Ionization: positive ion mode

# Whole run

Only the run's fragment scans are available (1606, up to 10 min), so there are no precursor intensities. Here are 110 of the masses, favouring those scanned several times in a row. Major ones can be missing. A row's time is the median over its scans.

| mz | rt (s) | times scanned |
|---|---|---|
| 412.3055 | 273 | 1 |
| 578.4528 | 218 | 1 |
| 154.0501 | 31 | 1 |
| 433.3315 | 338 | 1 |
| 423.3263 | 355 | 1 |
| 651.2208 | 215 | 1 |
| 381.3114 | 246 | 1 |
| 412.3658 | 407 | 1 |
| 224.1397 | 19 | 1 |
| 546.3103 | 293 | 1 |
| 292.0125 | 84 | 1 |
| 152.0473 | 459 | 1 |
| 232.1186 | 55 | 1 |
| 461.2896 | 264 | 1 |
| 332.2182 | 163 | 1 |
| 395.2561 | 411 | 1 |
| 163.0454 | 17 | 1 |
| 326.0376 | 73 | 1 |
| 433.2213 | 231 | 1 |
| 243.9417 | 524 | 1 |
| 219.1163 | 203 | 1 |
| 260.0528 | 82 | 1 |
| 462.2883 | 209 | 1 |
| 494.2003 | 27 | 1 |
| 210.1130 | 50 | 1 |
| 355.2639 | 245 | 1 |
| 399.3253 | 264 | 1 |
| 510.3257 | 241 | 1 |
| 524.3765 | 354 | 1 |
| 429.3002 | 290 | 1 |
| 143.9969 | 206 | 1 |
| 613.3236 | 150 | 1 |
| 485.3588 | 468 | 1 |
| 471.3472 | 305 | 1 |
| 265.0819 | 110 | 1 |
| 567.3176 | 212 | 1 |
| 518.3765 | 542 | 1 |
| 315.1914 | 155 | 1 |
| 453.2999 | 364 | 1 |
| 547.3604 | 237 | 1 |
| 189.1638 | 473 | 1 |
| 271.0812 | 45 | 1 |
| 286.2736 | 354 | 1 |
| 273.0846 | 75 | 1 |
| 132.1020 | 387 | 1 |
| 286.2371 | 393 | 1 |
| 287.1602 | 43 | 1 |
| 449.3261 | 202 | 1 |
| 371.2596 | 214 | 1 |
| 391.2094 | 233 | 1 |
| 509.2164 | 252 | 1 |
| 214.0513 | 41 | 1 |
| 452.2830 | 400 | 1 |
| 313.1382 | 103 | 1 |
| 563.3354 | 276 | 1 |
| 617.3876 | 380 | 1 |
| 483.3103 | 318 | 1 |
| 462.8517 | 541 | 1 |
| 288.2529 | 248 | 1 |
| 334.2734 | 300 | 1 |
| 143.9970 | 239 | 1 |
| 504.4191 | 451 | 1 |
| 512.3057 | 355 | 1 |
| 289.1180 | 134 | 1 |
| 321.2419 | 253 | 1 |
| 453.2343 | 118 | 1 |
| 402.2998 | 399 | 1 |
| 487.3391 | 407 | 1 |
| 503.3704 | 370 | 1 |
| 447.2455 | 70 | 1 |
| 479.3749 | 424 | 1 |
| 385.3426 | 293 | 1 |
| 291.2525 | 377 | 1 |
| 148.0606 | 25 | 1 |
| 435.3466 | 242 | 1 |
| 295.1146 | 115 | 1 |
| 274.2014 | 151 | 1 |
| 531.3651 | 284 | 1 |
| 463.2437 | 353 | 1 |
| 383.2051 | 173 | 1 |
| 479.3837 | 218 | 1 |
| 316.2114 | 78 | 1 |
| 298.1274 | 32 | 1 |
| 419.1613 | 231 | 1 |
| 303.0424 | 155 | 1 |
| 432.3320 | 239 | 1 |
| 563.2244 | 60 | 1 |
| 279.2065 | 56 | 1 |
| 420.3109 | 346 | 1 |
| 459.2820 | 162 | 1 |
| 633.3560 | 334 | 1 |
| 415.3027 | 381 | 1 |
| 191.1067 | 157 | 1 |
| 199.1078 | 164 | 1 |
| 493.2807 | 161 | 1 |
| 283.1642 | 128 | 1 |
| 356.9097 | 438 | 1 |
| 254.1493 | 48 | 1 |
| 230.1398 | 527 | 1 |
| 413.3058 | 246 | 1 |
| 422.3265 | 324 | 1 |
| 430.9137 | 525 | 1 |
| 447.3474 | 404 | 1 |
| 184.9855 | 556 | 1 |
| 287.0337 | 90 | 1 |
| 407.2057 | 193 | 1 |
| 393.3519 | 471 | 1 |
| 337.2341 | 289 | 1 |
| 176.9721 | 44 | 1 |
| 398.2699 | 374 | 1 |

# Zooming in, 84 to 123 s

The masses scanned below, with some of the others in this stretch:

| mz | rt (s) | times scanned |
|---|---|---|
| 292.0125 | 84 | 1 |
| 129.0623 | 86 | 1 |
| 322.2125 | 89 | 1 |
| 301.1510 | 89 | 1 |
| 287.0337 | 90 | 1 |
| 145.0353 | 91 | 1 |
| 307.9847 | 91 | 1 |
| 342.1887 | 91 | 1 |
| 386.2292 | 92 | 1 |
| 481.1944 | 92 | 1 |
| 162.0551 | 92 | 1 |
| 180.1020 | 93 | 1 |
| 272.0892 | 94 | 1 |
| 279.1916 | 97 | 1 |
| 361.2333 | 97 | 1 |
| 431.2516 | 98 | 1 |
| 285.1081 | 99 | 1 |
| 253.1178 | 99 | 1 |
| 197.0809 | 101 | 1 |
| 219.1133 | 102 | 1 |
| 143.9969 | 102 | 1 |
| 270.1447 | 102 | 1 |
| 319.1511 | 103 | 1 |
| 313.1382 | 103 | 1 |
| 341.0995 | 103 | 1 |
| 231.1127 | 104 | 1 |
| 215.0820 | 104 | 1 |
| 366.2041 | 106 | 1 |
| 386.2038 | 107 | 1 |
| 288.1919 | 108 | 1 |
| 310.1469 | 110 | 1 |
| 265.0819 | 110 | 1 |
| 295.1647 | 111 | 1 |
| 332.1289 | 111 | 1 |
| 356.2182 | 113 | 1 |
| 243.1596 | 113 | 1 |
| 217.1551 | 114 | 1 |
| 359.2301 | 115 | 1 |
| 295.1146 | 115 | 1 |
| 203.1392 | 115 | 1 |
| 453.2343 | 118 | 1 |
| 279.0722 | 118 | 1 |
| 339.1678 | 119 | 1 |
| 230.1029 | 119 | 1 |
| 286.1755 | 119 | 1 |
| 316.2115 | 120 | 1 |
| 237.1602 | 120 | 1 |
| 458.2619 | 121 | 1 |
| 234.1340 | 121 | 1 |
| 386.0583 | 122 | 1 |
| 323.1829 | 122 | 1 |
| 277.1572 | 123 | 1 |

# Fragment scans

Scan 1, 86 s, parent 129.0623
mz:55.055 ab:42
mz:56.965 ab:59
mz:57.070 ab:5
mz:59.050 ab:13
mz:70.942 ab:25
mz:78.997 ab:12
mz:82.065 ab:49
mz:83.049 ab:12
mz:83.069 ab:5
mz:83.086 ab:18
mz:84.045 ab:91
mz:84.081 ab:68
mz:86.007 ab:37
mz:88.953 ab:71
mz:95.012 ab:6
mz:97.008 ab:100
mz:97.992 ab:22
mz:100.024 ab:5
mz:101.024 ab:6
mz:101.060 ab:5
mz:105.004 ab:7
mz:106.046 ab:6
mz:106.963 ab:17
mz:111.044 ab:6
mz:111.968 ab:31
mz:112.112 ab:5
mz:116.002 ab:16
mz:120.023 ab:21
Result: Low-mass fragments fit 84.081 C5H10N+, 83.086 C6H11+, 82.065 C5H8N+, 59.050 C3H7O+, 55.055 C4H7+. Often a marker: 84.081 (lysine or pipecolate immonium); isomers are possible. No formula scored well. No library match.

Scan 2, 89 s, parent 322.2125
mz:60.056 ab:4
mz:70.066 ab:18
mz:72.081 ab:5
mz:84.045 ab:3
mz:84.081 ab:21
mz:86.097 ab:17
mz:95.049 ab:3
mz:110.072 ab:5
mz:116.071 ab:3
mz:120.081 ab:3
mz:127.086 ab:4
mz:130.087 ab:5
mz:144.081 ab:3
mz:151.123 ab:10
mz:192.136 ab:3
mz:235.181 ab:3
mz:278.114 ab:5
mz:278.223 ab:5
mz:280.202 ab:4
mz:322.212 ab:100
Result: Precursor loses C2H2O to 280.202, CO2 to 278.223. Ranked ion formulas (unconfirmed): C17H28N3O3+ 0.87. Top candidate: [M+H]+ of C17H27N3O3. Assuming C17H28N3O3+: assigned ions: 280.202 C15H26N3O2+, 278.223 C16H28N3O+, 235.181 C14H23N2O+, 151.123 C9H15N2+, 144.081 C10H10N+, 130.087 C6H12NO2+, 127.086 C6H11N2O+, 120.081 C8H10N+, 116.071 C5H10NO2+, 110.072 C5H8N3+, 95.049 C6H7O+, 86.097 C5H12N+, 84.081 C5H10N+, 84.045 C4H6NO+, 72.081 C4H10N+, 70.066 C4H8N+. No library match.

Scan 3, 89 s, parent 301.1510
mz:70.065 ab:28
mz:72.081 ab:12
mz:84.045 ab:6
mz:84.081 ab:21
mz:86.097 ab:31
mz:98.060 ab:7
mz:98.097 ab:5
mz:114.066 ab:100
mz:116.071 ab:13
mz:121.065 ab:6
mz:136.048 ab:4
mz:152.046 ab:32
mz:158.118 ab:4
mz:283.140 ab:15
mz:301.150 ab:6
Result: Likely formula C12H20N4O5 ([M+H]+, ion C12H21N4O5+).
Annotated peaks: 301.150 C12H21N4O5+ (precursor); 283.140 C12H19N4O4+ loss of H2O; 158.118 C8H16NO2+; 152.046 C6H6N3O2+; 121.065 C8H9O+; 114.066 C4H8N3O+; 98.097 C6H12N+; 98.060 C5H8NO+; 86.097 C5H12N+; 84.081 C5H10N+; 84.045 C4H6NO+; 72.081 C4H10N+; 70.065 C4H8N+

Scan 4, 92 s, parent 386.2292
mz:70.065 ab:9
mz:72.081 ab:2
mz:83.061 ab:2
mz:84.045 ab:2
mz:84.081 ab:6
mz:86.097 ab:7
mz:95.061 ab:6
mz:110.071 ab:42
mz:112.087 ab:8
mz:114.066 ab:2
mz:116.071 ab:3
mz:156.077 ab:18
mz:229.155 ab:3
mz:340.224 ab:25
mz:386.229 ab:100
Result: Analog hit: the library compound | CCCCCC(C)NC(Cc1cnc[nH]1)C(=O)O | [M+H]+ | delta +132.0423 | +C5H8O4. Ion C18H32N3O6+, neutral C18H31N3O6. The scaffold is a hypothesis.
Annotated peaks: 386.229 C18H32N3O6+ (precursor); 340.224 C17H30N3O4+ loss of CH2O2; 156.077 C6H10N3O2+; 112.087 C5H10N3+; 110.071 C5H8N3+; 95.061 C5H7N2+; 83.061 C4H7N2+

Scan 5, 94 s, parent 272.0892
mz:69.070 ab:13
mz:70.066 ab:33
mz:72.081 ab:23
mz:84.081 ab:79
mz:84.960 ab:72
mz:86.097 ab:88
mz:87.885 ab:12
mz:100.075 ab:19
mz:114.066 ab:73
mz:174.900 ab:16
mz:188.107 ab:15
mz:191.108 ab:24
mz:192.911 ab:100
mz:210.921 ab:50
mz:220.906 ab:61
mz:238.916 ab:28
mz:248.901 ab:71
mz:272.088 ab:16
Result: Low-mass fragments fit 86.097 C5H12N+, 84.081 C5H10N+, 72.081 C4H10N+, 70.066 C4H8N+, 69.070 C5H9+. Often a marker: 86.097 (leucine or isoleucine immonium), 84.081 (lysine or pipecolate immonium), 70.066 (proline immonium); isomers are possible. No formula scored well. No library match.

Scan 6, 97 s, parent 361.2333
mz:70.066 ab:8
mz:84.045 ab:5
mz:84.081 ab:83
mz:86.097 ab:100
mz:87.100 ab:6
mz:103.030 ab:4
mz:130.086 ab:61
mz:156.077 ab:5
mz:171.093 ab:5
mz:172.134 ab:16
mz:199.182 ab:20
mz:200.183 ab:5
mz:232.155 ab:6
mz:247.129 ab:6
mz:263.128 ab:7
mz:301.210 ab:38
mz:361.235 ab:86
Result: Likely formula C17H32N2O6 ([M+H]+, ion C17H33N2O6+).
Annotated peaks: 361.235 C17H33N2O6+ (precursor); 247.129 C10H19N2O5+; 232.155 C11H22NO4+; 199.182 C11H23N2O+; 172.134 C9H18NO2+; 130.086 C6H12NO2+; 86.097 C5H12N+; 84.081 C5H10N+; 84.045 C4H6NO+; 70.066 C4H8N+

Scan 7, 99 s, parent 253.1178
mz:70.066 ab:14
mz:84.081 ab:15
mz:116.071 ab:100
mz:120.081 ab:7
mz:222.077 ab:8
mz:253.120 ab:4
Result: Ion formula probably C12H17N2O4+.
Annotated peaks: 253.120 C12H17N2O4+ (precursor); 222.077 C11H12NO4+ loss of CH5N; 120.081 C8H10N+; 116.071 C5H10NO2+; 84.081 C5H10N+; 70.066 C4H8N+

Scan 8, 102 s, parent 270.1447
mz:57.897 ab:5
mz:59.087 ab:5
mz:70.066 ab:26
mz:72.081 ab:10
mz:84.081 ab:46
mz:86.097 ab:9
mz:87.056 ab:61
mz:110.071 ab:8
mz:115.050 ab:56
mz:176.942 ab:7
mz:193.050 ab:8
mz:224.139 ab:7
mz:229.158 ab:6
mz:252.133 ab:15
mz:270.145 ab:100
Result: Likely formula C12H19N3O4 ([M+H]+, ion C12H20N3O4+).
Annotated peaks: 270.145 C12H20N3O4+ (precursor); 224.139 C11H18N3O2+ loss of CH2O2; 115.050 C4H7N2O2+; 110.071 C5H8N3+; 87.056 C3H7N2O+; 86.097 C5H12N+; 84.081 C5H10N+; 72.081 C4H10N+; 70.066 C4H8N+

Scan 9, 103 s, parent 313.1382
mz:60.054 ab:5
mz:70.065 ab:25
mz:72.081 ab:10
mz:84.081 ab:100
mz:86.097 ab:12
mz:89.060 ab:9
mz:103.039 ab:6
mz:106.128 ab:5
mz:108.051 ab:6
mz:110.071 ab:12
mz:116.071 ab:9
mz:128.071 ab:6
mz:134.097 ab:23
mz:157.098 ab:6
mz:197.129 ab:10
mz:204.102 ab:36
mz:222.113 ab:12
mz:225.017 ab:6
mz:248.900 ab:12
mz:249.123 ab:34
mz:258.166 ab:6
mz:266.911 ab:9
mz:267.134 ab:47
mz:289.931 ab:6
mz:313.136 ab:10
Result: Ion formula probably C14H21N2O6+.
Candidates for C14H17NO6 [M+NH4]+, with the chance of each: 0.12 2-[[(1R)-1-carboxy-2-phenylethyl]amino]pentanedioic acid, O=C(O)CCC(NC(Cc1ccccc1)C(=O)O)C(=O)O; 0.88 not listed
Annotated peaks: 313.136 C14H21N2O6+ (precursor); 267.134 C13H19N2O4+ loss of CH2O2; 249.123 C13H17N2O3+ loss of CH2O2 + H2O; 222.113 C12H16NO3+ loss of C2H5NO3; 204.102 C12H14NO2+; 197.129 C10H17N2O2+; 157.098 C7H13N2O2+; 134.097 C9H12N+; 128.071 C6H10NO2+; 116.071 C5H10NO2+; 103.039 C4H7O3+; 89.060 C4H9O2+; 86.097 C5H12N+; 84.081 C5H10N+; 72.081 C4H10N+; 70.065 C4H8N+

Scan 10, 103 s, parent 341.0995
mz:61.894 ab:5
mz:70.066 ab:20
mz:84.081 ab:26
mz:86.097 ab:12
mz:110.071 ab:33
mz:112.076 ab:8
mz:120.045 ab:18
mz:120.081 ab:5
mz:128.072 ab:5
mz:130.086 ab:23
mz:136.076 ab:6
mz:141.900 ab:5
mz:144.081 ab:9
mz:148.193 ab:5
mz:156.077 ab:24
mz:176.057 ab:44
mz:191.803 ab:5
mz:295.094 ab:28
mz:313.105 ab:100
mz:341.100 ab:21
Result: Likely formula C15H12N6O4 ([M+H]+, ion C15H13N6O4+).
Candidates for C15H12N6O4 [M+H]+, with the chance of each: 0.44 Nc1nc2ncc(CN(C=O)c3ccc(C(=O)O)cc3)nc2c(=O)[nH]1; 0.12 Nc1nc2ncc(CNc3ccc(C(=O)C(=O)O)cc3)nc2c(=O)[nH]1; 0.03 Nc1nc2ncc(CNc3ccc(C(=O)OC=O)cc3)nc2c(=O)[nH]1 (in silico); 0.41 not listed
Annotated peaks: 341.100 C15H13N6O4+ (precursor); 313.105 C14H13N6O3+ loss of CO; 295.094 C14H11N6O2+ loss of CH2O2; 176.057 C7H6N5O+; 144.081 C10H10N+; 120.045 C7H6NO+; 110.071 C5H8N3+

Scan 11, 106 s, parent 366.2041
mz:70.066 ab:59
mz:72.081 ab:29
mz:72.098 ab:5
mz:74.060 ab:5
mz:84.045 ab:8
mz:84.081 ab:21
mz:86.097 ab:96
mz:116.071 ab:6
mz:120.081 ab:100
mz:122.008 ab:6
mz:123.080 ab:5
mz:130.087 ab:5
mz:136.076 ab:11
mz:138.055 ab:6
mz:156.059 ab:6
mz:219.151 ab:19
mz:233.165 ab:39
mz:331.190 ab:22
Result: [M+H]+ of C18H27N3O5; a weak lead is Ser-Leu-Phe, CC(C)CC(NC(=O)C(N)CO)C(=O)NC(Cc1ccccc1)C(=O)O or something close to it.
Annotated peaks: 331.190 C18H25N3O3+•; 233.165 C14H21N2O+; 138.055 C7H8NO2+; 136.076 C8H10NO+; 130.087 C6H12NO2+; 123.080 C8H11O+; 122.008 C2H4NO5+; 120.081 C8H10N+; 116.071 C5H10NO2+; 86.097 C5H12N+; 84.081 C5H10N+; 84.045 C4H6NO+; 74.060 C3H8NO+; 72.081 C4H10N+; 70.066 C4H8N+

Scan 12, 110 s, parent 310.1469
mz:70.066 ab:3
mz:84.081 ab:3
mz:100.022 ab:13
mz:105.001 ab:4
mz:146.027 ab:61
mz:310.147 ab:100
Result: Formula C16H23NO3S ([M+H]+), rings plus double bonds: 6. No structure assigned.
Annotated peaks: 310.147 C16H24NO3S+ (precursor); 146.027 C5H8NO2S+; 105.001 C3H5O2S+; 100.022 C4H6NS+; 84.081 C5H10N+; 70.066 C4H8N+

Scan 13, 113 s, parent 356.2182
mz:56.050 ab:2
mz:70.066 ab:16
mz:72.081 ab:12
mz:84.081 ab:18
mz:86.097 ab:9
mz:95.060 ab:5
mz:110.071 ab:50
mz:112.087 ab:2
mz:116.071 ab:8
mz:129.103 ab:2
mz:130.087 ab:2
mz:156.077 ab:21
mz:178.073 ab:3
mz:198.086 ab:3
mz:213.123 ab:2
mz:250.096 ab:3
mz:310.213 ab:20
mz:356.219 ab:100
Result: Likely formula C17H29N3O5 ([M+H]+, ion C17H30N3O5+).
Annotated peaks: 356.219 C17H30N3O5+ (precursor); 310.213 C16H28N3O3+ loss of CH2O2; 213.123 C10H17N2O3+; 156.077 C6H10N3O2+; 130.087 C6H12NO2+; 129.103 C6H13N2O+; 116.071 C5H10NO2+; 112.087 C5H10N3+; 110.071 C5H8N3+; 95.060 C5H7N2+; 86.097 C5H12N+; 84.081 C5H10N+; 72.081 C4H10N+; 70.066 C4H8N+; 56.050 C3H6N+

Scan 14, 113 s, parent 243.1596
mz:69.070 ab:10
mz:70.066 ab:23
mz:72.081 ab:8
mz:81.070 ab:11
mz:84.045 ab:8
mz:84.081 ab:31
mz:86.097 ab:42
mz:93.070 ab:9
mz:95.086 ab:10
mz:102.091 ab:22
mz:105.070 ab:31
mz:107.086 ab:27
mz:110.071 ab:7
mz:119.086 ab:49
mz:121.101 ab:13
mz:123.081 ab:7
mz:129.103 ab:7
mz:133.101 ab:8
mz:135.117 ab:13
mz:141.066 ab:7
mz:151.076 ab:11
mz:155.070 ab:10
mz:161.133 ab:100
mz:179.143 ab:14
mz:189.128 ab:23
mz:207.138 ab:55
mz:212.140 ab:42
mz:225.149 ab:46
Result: Precursor loses H2O to 225.149, 2 H2O to 207.138, 3 H2O to 189.128, CH2O2 + H2O to 179.143. Low-mass fragments fit 135.117 C10H15+, 123.081 C8H11O+, 121.101 C9H13+, 110.071 C5H8N3+, 107.086 C8H11+, 95.086 C7H11+, 93.070 C7H9+, 86.097 C5H12N+, 84.081 C5H10N+, 81.070 C6H9+, 72.081 C4H10N+, 70.066 C4H8N+, 69.070 C5H9+. Often a marker: 86.097 (leucine or isoleucine immonium), 84.081 (lysine or pipecolate immonium), 70.066 (proline immonium); isomers are possible. No formula scored well. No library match.

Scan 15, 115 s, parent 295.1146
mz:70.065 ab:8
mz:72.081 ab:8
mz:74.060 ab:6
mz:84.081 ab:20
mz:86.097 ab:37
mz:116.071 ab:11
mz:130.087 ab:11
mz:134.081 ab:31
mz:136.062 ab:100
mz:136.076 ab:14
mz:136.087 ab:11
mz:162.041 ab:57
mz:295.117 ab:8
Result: Likely formula C11H14N6O4 ([M+H]+, ion C11H15N6O4+).
Candidates for C11H14N6O4 [M+H]+, with the chance of each: 0.21 COC(=O)C(NC(=O)Nc1ncnc2nc[nH]c12)C(C)O (in silico); 0.79 not listed
Annotated peaks: 295.117 C11H15N6O4+ (precursor); 162.041 C6H4N5O+; 136.087 C7H10N3+; 136.076 C8H10NO+; 136.062 C5H6N5+; 134.081 C5H12NO3+; 130.087 C6H12NO2+; 116.071 C5H10NO2+; 86.097 C5H12N+; 84.081 C5H10N+; 74.060 C3H8NO+; 72.081 C4H10N+; 70.065 C4H8N+

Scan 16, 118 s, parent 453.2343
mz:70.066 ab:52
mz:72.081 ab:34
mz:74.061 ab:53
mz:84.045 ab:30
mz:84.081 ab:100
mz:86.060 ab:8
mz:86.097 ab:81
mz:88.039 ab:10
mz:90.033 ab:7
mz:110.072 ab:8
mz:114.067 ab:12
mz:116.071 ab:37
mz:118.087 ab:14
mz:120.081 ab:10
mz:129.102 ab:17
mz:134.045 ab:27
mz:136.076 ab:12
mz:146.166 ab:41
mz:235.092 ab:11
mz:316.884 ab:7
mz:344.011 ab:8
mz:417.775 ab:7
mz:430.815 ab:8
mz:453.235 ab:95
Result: Low-mass fragments fit 146.166 C7H20N3+, 129.102 C6H13N2O+, 120.081 C8H10N+, 118.087 C5H12NO2+, 116.071 C5H10NO2+, 88.039 C3H6NO2+, 86.097 C5H12N+, 86.060 C4H8NO+, 84.081 C5H10N+, 84.045 C4H6NO+, 74.061 C3H8NO+, 72.081 C4H10N+, 70.066 C4H8N+. Often a marker: 86.097 (leucine or isoleucine immonium), 84.081 (lysine or pipecolate immonium), 84.045 (glutamate or glutamine fragment); isomers are possible. Ranked ion formulas (unconfirmed): C21H33N4O7+ 0.12. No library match.

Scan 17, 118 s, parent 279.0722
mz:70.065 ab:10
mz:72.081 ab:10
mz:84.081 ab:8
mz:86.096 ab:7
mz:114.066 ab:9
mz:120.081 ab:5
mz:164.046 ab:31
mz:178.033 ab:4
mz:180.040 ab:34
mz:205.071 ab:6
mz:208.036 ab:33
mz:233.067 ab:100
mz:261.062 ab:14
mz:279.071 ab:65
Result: Likely formula C11H10N4O5 ([M+H]+, ion C11H11N4O5+).
Candidates for C11H10N4O5 [M+H]+, with the chance of each: 0.13 CC(NC(=O)c1ccc2c(=O)[nH]c(=O)[nH]c2n1)C(=O)O (in silico); 0.87 not listed
Annotated peaks: 279.071 C11H11N4O5+ (precursor); 261.062 C11H9N4O4+ loss of H2O; 233.067 C10H9N4O3+ loss of CH2O2; 208.036 C8H6N3O4+ loss of C3H5NO; 205.071 C9H9N4O2+ loss of C2H2O3; 180.040 C7H6N3O3+ loss of C4H5NO2; 164.046 C7H6N3O2+; 120.081 C8H10N+

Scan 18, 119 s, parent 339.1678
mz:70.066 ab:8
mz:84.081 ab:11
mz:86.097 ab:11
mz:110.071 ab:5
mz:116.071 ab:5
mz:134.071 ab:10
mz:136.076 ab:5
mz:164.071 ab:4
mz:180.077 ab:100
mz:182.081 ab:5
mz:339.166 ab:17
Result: Low-mass fragments fit 136.076 C8H10NO+, 134.071 C7H8N3+, 116.071 C5H10NO2+, 110.071 C5H8N3+, 86.097 C5H12N+, 84.081 C5H10N+, 70.066 C4H8N+. No formula scored well. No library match.

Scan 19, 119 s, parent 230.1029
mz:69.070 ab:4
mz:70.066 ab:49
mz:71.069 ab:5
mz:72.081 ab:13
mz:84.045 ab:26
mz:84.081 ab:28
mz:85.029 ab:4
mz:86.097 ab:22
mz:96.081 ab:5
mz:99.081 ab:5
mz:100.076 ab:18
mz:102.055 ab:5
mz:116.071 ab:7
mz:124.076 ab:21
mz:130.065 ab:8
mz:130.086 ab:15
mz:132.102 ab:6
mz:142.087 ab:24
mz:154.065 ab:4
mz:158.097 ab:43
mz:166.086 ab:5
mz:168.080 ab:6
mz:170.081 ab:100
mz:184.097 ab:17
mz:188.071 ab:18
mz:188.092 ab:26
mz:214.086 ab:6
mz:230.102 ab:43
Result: Ion formula probably C10H16NO5+. The call may need more than this one scan.
Annotated peaks: 230.102 C10H16NO5+ (precursor); 188.092 C8H14NO4+ loss of C2H2O; 184.097 C9H14NO3+ loss of CH2O2; 170.081 C8H12NO3+ loss of C2H4O2; 166.086 C9H12NO2+ loss of CH2O2 + H2O; 142.087 C7H12NO2+ loss of C3H4O3; 132.102 C6H14NO2+ loss of C4H2O3; 130.086 C6H12NO2+; 130.065 C9H8N+; 124.076 C7H10NO+; 116.071 C5H10NO2+; 102.055 C4H8NO2+; 100.076 C5H10NO+; 99.081 C6H11O+; 96.081 C6H10N+; 86.097 C5H12N+; 85.029 C4H5O2+; 84.081 C5H10N+; 84.045 C4H6NO+; 72.081 C4H10N+; 70.066 C4H8N+; 69.070 C5H9+

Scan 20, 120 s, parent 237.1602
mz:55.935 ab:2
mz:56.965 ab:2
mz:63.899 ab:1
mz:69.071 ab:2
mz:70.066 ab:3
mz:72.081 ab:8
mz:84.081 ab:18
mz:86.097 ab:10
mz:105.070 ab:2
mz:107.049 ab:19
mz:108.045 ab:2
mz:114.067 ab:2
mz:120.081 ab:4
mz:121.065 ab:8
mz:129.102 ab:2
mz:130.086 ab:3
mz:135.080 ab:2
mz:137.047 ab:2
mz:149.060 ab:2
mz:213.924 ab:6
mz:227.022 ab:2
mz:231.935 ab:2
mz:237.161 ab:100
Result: The ion is C13H21N2O2+.
Annotated peaks: 237.161 C13H21N2O2+ (precursor); 149.060 C9H9O2+ loss of C4H12N2; 135.080 C9H11O+; 130.086 C6H12NO2+; 129.102 C6H13N2O+; 121.065 C8H9O+; 120.081 C8H10N+; 108.045 C6H6NO+; 107.049 C7H7O+; 105.070 C8H9+; 86.097 C5H12N+; 84.081 C5H10N+; 72.081 C4H10N+; 70.066 C4H8N+; 69.071 C5H9+

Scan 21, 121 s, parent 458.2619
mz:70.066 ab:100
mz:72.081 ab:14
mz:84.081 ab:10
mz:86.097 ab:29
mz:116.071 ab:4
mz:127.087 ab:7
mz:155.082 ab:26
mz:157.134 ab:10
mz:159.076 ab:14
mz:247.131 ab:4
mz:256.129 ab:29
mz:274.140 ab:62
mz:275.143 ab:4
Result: Low-mass fragments fit 159.076 C6H11N2O3+, 157.134 C8H17N2O+, 127.087 C6H11N2O+, 86.097 C5H12N+, 84.081 C5H10N+, 72.081 C4H10N+, 70.066 C4H8N+. Often a marker: 86.097 (leucine or isoleucine immonium), 70.066 (proline immonium); isomers are possible. No formula scored well. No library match.

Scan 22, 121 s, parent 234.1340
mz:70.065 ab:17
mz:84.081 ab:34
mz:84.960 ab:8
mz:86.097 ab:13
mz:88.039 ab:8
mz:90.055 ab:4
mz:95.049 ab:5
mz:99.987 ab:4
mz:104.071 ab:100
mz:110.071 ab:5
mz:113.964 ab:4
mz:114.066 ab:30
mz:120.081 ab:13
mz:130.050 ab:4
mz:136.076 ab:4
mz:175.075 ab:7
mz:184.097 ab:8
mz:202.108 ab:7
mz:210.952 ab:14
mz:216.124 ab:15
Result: Likely formula C10H19NO5 ([M+H]+, ion C10H20NO5+).
Candidates for C10H19NO5 [M+H]+, with the chance of each: 0.28 Methyl pantothenate, COC(=O)CCNC(=O)C(O)C(C)(C)CO; 0.12 Hopantenic acid, CC(C)(CO)C(O)C(=O)NCCCC(=O)O; 0.60 not listed
Annotated peaks: 216.124 C10H18NO4+ loss of H2O; 202.108 C9H16NO4+ loss of CH4O; 184.097 C9H14NO3+; 136.076 C8H10NO+; 130.050 C5H8NO3+; 120.081 C8H10N+; 104.071 C4H10NO2+; 95.049 C6H7O+; 90.055 C3H8NO2+; 88.039 C3H6NO2+; 86.097 C5H12N+; 84.081 C5H10N+; 70.065 C4H8N+

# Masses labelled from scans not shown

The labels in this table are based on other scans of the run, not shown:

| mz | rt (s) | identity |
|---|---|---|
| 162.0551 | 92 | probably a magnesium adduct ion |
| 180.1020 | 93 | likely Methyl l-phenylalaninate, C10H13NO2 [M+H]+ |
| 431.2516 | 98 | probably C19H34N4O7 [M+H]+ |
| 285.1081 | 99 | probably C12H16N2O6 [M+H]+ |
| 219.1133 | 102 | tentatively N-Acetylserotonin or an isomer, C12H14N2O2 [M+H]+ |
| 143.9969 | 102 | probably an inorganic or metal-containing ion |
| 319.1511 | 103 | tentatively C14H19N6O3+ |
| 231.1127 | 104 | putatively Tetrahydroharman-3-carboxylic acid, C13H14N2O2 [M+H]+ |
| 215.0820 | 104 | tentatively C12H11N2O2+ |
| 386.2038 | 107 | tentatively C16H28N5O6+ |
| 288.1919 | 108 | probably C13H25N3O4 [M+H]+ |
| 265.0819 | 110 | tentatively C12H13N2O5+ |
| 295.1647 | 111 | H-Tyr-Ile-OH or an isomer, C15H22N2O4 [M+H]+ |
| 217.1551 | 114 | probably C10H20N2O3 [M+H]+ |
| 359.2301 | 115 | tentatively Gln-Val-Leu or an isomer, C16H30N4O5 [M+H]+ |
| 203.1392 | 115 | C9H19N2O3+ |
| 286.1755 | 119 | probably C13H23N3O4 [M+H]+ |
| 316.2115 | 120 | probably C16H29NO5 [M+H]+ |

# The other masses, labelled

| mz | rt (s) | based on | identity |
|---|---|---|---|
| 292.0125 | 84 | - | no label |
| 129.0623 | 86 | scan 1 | no label |
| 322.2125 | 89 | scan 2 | no label |
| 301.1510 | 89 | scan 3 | probably C12H20N4O5 [M+H]+ |
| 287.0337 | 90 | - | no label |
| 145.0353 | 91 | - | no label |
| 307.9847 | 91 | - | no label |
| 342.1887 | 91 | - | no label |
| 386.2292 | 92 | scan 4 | probably C18H31N3O6 [M+H]+ |
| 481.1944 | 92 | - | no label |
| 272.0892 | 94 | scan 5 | no label |
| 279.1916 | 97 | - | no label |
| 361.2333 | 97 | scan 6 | probably C17H32N2O6 [M+H]+ |
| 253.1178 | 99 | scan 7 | tentatively C12H17N2O4+ |
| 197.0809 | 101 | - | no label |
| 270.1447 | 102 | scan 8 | probably C12H19N3O4 [M+H]+ |
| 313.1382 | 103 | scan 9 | tentatively C14H21N2O6+ |
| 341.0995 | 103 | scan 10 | probably C15H12N6O4 [M+H]+ |
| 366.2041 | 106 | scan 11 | tentatively Ser-Leu-Phe or an isomer, C18H27N3O5 [M+H]+ |
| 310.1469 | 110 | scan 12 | probably C16H23NO3S [M+H]+ |
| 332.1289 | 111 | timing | probably [M+Na]+ of the molecule that gives 310.1469 (C16H23NO3S) |
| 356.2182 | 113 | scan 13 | probably C17H29N3O5 [M+H]+ |
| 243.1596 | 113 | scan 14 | no label |
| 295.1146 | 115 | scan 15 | probably C11H14N6O4 [M+H]+ |
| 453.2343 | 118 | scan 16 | no label |
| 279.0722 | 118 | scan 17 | probably C11H10N4O5 [M+H]+ |
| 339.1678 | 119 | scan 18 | no label |
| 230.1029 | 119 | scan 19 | tentatively C10H16NO5+ |
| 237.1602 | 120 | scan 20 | C13H21N2O2+ |
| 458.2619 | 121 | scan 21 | no label |
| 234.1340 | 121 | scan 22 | probably C10H19NO5 [M+H]+ |
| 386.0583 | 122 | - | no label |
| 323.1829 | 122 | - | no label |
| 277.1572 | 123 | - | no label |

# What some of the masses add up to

- At 110 s, 2 masses probably come from one molecule, C16H23NO3S: 310.1469 [M+H]+ and 332.1289 [M+Na]+.